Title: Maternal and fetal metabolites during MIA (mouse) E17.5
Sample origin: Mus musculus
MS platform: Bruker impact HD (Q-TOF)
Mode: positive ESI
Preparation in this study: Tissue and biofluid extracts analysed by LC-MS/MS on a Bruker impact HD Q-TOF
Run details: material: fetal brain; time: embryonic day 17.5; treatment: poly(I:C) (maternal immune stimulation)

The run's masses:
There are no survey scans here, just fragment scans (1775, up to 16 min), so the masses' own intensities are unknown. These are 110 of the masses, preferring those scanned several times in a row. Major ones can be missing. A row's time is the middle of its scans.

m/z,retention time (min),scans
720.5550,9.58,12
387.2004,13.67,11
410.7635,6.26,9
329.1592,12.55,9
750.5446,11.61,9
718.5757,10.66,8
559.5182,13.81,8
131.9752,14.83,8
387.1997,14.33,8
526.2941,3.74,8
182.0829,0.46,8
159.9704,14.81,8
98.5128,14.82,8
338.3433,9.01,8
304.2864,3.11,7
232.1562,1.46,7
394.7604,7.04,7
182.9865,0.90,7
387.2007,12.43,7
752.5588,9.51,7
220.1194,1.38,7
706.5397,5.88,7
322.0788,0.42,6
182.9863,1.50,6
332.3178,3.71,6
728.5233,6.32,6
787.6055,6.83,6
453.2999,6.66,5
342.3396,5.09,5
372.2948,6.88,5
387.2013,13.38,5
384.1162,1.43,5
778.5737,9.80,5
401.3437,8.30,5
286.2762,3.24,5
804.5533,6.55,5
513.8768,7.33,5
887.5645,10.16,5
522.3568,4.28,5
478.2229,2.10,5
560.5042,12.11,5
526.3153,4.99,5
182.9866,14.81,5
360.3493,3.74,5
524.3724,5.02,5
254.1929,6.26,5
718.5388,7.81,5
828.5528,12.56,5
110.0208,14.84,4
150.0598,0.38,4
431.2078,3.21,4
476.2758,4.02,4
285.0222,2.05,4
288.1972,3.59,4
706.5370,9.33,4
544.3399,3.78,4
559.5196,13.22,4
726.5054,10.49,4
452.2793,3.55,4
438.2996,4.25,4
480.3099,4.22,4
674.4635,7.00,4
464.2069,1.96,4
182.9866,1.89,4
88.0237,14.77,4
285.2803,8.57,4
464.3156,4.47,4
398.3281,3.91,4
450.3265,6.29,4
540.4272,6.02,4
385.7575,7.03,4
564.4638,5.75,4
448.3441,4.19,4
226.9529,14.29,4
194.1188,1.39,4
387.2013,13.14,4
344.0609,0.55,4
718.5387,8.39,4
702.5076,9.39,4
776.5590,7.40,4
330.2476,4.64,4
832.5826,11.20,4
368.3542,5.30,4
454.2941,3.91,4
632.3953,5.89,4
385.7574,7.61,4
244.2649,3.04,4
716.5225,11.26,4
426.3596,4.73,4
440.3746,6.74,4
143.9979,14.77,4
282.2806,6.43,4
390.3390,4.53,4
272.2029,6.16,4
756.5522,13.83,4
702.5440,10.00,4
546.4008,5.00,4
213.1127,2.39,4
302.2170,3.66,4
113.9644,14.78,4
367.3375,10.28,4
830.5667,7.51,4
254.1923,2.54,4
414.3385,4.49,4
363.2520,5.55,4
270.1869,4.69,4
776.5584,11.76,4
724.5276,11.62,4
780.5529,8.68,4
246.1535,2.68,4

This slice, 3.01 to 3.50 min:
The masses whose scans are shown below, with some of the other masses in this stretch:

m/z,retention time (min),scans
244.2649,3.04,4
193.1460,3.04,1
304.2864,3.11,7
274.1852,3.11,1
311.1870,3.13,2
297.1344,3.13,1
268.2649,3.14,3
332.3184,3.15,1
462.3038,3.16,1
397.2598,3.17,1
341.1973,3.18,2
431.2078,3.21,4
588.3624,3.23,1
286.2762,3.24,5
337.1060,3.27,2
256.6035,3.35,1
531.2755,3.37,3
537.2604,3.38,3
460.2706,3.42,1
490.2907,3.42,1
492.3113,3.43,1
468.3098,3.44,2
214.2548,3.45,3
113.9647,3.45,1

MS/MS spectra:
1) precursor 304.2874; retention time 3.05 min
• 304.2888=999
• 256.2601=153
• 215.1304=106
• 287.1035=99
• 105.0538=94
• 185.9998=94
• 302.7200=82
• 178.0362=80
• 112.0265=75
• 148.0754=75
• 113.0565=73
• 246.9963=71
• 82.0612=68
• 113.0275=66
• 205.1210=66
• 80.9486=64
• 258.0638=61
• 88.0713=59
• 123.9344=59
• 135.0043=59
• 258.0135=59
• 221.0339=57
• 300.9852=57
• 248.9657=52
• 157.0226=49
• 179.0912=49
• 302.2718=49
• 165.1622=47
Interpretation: Best ion formula, uncertain: C17H38NO3+. A better scan would help confirm this.

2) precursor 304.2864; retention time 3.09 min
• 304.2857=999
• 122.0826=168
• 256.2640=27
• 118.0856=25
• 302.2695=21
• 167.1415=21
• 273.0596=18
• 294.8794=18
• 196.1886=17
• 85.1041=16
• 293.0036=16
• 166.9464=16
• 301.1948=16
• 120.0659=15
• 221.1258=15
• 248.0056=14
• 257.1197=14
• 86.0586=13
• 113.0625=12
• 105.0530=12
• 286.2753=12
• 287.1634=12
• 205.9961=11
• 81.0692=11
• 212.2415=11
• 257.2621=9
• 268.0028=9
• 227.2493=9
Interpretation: Best ion formula, uncertain: C17H38NO3+.
Assigned peaks:
- m/z 81.0692 C6H9+
- m/z 86.0586 C4H8NO+
- m/z 118.0856 C5H12NO2+
- m/z 120.0659 C4H10NO3+
- m/z 122.0826 C4H12NO3+
- m/z 256.2640 C16H34NO+ (CH4O2 lost)
- m/z 286.2753 C17H36NO2+ (H2O lost)
- m/z 304.2857 precursor

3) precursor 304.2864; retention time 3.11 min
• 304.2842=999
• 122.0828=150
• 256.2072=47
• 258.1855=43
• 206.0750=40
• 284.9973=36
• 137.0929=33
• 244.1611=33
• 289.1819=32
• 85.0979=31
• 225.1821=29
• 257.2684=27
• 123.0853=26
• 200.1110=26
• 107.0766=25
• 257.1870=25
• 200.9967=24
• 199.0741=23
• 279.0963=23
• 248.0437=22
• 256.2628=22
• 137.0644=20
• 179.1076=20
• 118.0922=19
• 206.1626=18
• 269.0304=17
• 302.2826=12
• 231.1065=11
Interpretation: Best ion formula, uncertain: C17H38NO3+. A better scan would help confirm this.

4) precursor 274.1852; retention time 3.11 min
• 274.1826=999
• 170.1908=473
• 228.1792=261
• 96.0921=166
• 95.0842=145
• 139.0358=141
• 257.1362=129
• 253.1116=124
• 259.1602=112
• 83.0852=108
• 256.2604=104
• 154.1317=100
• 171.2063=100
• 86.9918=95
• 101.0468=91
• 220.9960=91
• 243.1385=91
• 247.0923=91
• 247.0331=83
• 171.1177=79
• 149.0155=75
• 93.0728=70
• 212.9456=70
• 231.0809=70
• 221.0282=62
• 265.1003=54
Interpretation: Ion formula C14H28NO2S+; adduct and structure open. A better scan would help confirm this.

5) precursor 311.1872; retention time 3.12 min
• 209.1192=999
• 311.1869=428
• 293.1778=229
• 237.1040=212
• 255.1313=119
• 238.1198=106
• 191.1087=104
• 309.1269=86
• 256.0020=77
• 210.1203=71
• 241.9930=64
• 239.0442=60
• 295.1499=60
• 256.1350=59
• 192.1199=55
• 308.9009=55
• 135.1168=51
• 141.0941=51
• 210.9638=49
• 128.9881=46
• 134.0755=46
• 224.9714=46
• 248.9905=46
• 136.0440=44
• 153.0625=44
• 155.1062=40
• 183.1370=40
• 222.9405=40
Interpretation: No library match. Tentative formulas, best first: C16H28N2O2P+ 0.26. Mass differences fit H2O to 293.1778.

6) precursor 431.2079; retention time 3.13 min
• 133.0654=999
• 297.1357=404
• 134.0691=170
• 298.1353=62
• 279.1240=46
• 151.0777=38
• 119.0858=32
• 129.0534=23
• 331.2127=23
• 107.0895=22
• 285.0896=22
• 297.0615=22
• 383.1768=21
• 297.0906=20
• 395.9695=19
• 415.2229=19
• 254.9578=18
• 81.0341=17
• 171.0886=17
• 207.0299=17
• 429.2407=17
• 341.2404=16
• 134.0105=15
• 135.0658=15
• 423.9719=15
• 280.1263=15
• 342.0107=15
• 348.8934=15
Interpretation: Likely formula C24H30O7 ([M+H]+, ion C24H31O7+).
Assigned peaks:
- m/z 133.0654 C9H9O+
- m/z 279.1240 C15H19O5+
- m/z 297.1357 C15H21O6+

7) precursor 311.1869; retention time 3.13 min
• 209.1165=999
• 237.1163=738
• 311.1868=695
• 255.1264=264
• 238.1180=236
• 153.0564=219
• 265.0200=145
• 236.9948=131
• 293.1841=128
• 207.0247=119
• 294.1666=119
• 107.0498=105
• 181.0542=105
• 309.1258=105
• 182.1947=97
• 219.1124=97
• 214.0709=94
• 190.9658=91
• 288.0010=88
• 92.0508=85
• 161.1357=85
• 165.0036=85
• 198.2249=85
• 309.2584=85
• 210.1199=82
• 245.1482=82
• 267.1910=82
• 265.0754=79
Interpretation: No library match. Formula: undetermined. Mass differences fit C4H8 to 255.1264.

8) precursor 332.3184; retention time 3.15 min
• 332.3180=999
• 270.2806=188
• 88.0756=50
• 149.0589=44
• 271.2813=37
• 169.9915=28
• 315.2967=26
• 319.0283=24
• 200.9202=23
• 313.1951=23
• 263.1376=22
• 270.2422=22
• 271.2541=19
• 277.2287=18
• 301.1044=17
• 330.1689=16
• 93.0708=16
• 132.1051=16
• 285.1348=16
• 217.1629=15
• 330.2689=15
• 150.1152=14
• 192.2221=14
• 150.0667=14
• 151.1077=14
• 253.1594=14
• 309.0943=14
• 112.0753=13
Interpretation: Best ion formula, uncertain: C19H42NO3+. A better scan would help confirm this.
Assigned peaks:
- m/z 88.0756 C4H10NO+
- m/z 93.0708 C7H9+
- m/z 112.0753 C6H10NO+
- m/z 270.2422 C16H32NO2+
- m/z 270.2806 C17H36NO+ (C2H6O2 lost)
- m/z 332.3180 precursor

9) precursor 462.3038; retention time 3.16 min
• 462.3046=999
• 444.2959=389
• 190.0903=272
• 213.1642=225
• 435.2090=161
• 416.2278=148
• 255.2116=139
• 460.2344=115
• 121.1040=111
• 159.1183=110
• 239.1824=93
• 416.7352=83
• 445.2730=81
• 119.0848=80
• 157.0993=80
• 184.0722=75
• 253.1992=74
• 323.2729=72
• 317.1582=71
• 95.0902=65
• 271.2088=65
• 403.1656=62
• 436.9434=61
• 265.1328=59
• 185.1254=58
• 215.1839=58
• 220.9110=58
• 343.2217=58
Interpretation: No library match. Formula: undetermined. Mass differences fit H2O to 444.2959.

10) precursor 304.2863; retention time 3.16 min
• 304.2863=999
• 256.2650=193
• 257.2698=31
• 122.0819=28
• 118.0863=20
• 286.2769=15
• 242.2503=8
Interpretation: Tentatively N,N-bis(2-hydroxyethyl)tridecan-1-amine oxide, CCCCCCCCCCCCC[N+]([O-])(CCO)CCO or a related isomer (C17H37NO3, [M+H]+).
Structure candidates for C17H37NO3 [M+H]+, most likely first:
- 0.40 N,N-bis(2-hydroxyethyl)tridecan-1-amine oxide, CCCCCCCCCCCCC[N+]([O-])(CCO)CCO
- 0.60 none of these
Assigned peaks:
- m/z 118.0863 C5H12NO2+
- m/z 122.0819 C4H12NO3+
- m/z 242.2503 C15H32NO+ (C2H6O2 lost)
- m/z 256.2650 C16H34NO+ (CH4O2 lost)
- m/z 286.2769 C17H36NO2+ (H2O lost)
- m/z 304.2863 precursor

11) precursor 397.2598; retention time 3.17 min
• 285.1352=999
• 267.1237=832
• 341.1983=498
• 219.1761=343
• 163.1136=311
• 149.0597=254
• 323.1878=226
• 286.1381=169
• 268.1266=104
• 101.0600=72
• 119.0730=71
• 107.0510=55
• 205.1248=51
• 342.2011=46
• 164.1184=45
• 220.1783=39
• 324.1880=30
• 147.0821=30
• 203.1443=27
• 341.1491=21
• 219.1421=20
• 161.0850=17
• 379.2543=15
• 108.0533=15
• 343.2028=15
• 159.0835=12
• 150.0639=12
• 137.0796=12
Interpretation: Tentatively CC(C)(C)c1cc(CCC(=O)OCC(CO)(CO)CO)cc(C(C)(C)C)c1O or a related isomer (C22H36O6, [M+H]+).
Structure candidates for C22H36O6 [M+H]+, most likely first:
- 0.45 CC(C)(C)c1cc(CCC(=O)OCC(CO)(CO)CO)cc(C(C)(C)C)c1O
- 0.55 none of these
Assigned peaks:
- m/z 101.0600 C5H9O2+
- m/z 107.0510 C7H7O+
- m/z 149.0597 C9H9O2+
- m/z 163.1136 C11H15O+
- m/z 205.1248 C13H17O2+
- m/z 219.1761 C15H23O+
- m/z 267.1237 C14H19O5+
- m/z 285.1352 C14H21O6+
- m/z 323.1878 C18H27O5+ (C4H10O lost)
- m/z 341.1983 C18H29O6+ (C4H8 lost)

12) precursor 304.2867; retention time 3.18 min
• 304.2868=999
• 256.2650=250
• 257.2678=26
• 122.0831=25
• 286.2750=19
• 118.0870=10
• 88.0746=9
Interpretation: Tentatively N,N-bis(2-hydroxyethyl)tridecan-1-amine oxide, CCCCCCCCCCCCC[N+]([O-])(CCO)CCO or a related isomer (C17H37NO3, [M+H]+).
Structure candidates for C17H37NO3 [M+H]+, most likely first:
- 0.40 N,N-bis(2-hydroxyethyl)tridecan-1-amine oxide, CCCCCCCCCCCCC[N+]([O-])(CCO)CCO
- 0.60 none of these
Assigned peaks:
- m/z 122.0831 C4H12NO3+
- m/z 256.2650 C16H34NO+ (CH4O2 lost)
- m/z 286.2750 C17H36NO2+ (H2O lost)
- m/z 304.2868 precursor

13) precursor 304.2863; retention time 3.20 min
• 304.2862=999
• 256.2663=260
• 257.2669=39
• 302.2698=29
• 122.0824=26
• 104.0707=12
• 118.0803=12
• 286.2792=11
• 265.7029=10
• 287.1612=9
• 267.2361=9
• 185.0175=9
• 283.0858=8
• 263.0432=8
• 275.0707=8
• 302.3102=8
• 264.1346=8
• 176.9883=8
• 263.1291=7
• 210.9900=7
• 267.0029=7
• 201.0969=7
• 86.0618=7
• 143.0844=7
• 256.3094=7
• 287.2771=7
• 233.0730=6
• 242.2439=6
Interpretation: Best ion formula, uncertain: C17H38NO3+.
Assigned peaks:
- m/z 104.0707 C4H10NO2+
- m/z 122.0824 C4H12NO3+
- m/z 256.2663 C16H34NO+ (CH4O2 lost)
- m/z 304.2862 precursor

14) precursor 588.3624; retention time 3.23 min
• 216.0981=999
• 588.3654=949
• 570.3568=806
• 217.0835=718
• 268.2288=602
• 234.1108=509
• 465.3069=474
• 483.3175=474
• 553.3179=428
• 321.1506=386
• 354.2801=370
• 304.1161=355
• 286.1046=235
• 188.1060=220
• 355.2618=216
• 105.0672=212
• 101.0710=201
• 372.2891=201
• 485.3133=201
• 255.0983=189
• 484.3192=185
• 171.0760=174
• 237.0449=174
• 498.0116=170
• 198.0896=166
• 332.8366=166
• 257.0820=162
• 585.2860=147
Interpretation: Likely formula C27H49N5O9 ([M+H]+, ion C27H50N5O9+). A better scan would help confirm this.
Assigned peaks:
- m/z 101.0710 C4H9N2O+
- m/z 105.0672 C3H9N2O2+
- m/z 171.0760 C7H11N2O3+
- m/z 216.0981 C8H14N3O4+
- m/z 217.0835 C8H13N2O5+
- m/z 255.0983 C11H15N2O5+
- m/z 268.2288 C16H30NO2+
- m/z 286.1046 C11H16N3O6+
- m/z 321.1506 C21H21O3+
- m/z 483.3175 C24H43N4O6+
- m/z 570.3568 C27H48N5O8+ (H2O lost)
- m/z 588.3654 precursor

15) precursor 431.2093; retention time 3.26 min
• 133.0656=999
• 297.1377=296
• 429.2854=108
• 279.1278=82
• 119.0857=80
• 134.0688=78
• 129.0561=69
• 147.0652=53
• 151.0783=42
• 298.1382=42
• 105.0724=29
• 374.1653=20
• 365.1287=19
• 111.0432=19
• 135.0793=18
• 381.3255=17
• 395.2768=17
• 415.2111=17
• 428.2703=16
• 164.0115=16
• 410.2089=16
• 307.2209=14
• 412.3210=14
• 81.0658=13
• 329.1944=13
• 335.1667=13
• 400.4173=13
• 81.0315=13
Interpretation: Likely formula C24H30O7 ([M+H]+, ion C24H31O7+).
Assigned peaks:
- m/z 119.0857 C9H11+
- m/z 129.0561 C6H9O3+
- m/z 133.0656 C9H9O+
- m/z 147.0652 C6H11O4+
- m/z 297.1377 C15H21O6+

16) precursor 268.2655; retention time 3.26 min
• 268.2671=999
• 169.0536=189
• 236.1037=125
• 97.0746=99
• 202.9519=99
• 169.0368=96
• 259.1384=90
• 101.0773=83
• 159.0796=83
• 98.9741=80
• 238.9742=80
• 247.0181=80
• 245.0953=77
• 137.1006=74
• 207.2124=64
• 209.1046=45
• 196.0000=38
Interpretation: Ion formula C17H34NO+; adduct and structure open. This ion alone may not settle the call.

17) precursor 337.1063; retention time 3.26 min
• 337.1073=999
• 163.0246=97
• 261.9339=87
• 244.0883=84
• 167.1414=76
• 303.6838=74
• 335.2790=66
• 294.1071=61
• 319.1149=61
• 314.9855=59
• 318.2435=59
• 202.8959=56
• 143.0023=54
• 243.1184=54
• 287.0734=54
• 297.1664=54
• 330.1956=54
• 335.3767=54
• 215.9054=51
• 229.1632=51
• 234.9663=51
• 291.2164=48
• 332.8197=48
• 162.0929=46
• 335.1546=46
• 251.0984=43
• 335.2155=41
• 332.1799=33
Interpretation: Ion formula C18H18NaO5+; adduct and structure open. This ion alone may not settle the call.

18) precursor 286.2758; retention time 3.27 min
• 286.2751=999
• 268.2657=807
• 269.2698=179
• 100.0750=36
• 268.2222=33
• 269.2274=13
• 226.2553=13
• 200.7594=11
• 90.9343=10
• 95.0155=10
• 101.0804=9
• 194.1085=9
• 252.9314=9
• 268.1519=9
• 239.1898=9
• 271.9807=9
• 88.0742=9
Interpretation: Likely formula C17H35NO2 ([M+H]+, ion C17H36NO2+).
Assigned peaks:
- m/z 100.0750 C5H10NO+
- m/z 268.2657 C17H34NO+ (H2O lost)
- m/z 286.2751 precursor

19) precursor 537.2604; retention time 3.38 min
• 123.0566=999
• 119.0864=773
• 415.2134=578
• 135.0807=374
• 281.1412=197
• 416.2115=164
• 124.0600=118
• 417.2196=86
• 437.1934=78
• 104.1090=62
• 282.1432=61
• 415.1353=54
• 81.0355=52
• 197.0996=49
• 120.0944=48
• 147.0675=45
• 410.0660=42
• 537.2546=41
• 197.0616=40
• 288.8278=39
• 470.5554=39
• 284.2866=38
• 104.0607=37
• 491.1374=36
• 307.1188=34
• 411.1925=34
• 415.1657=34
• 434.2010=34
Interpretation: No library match. Tentative formulas, best first: C30H37N2O7+ 0.08. Small ions: 104.1090 C5H14NO+, 81.0355 C5H5O+.

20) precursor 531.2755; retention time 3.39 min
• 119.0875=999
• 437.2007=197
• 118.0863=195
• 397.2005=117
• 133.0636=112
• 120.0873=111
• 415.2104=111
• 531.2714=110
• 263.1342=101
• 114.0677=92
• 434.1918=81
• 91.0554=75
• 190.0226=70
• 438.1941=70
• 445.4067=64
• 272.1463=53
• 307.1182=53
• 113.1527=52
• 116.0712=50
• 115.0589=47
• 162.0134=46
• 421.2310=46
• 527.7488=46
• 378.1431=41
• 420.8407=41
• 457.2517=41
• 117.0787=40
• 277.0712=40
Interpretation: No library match. Formula: undetermined. Small ions: 118.0863 C5H12NO2+, 116.0712 C5H10NO2+.

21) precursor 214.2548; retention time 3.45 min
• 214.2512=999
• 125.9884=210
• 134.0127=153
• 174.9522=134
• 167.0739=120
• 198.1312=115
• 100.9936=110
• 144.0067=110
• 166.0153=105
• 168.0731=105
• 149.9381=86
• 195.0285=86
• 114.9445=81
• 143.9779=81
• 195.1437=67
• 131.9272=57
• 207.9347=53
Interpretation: Best ion formula, uncertain: C14H32N+. A better scan would help confirm this.

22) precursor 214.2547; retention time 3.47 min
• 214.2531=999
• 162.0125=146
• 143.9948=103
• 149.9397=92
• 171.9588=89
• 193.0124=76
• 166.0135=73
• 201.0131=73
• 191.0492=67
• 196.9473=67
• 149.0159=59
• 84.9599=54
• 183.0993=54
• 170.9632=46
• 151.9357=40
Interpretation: Best ion formula, uncertain: C14H32N+. A better scan would help confirm this.

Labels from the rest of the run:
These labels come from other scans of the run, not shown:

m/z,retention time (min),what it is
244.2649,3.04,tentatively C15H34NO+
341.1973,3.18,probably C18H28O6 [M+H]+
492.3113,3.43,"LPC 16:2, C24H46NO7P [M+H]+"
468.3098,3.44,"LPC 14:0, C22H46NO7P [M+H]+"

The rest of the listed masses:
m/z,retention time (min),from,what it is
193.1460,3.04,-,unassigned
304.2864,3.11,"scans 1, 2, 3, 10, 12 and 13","tentatively N,N-bis(2-hydroxyethyl)tridecan-1-amine oxide or an isomer, C17H37NO3 [M+H]+, usually a lab contaminant"
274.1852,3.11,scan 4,probably C14H28NO2S+
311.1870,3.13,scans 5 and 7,unassigned
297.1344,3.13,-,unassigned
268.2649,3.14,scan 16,probably C17H34NO+
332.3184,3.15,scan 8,tentatively C19H42NO3+
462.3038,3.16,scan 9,unassigned
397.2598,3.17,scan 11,"tentatively CC(C)(C)c1cc(CCC(=O)OCC(CO)(CO)CO)cc(C(C)(C)C)c1O or an isomer, C22H36O6 [M+H]+, usually a lab contaminant"
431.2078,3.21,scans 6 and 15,probably C24H30O7 [M+H]+
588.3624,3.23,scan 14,probably C27H49N5O9 [M+H]+
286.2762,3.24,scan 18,probably C17H35NO2 [M+H]+
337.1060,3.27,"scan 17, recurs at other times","probably C18H18NaO5+ (perhaps background, or a peak's tail)"
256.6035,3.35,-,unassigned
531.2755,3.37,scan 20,unassigned
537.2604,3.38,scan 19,unassigned
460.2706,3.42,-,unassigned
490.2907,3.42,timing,probably [M+Na]+ of the molecule that gives 468.3098 (LPC 14:0)
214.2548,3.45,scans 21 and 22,tentatively C14H32N+
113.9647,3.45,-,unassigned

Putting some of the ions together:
- At 3.44 min, 2 masses probably come from one molecule, LPC 14:0 (C22H46NO7P): 468.3098 [M+H]+ and 490.2907 [M+Na]+.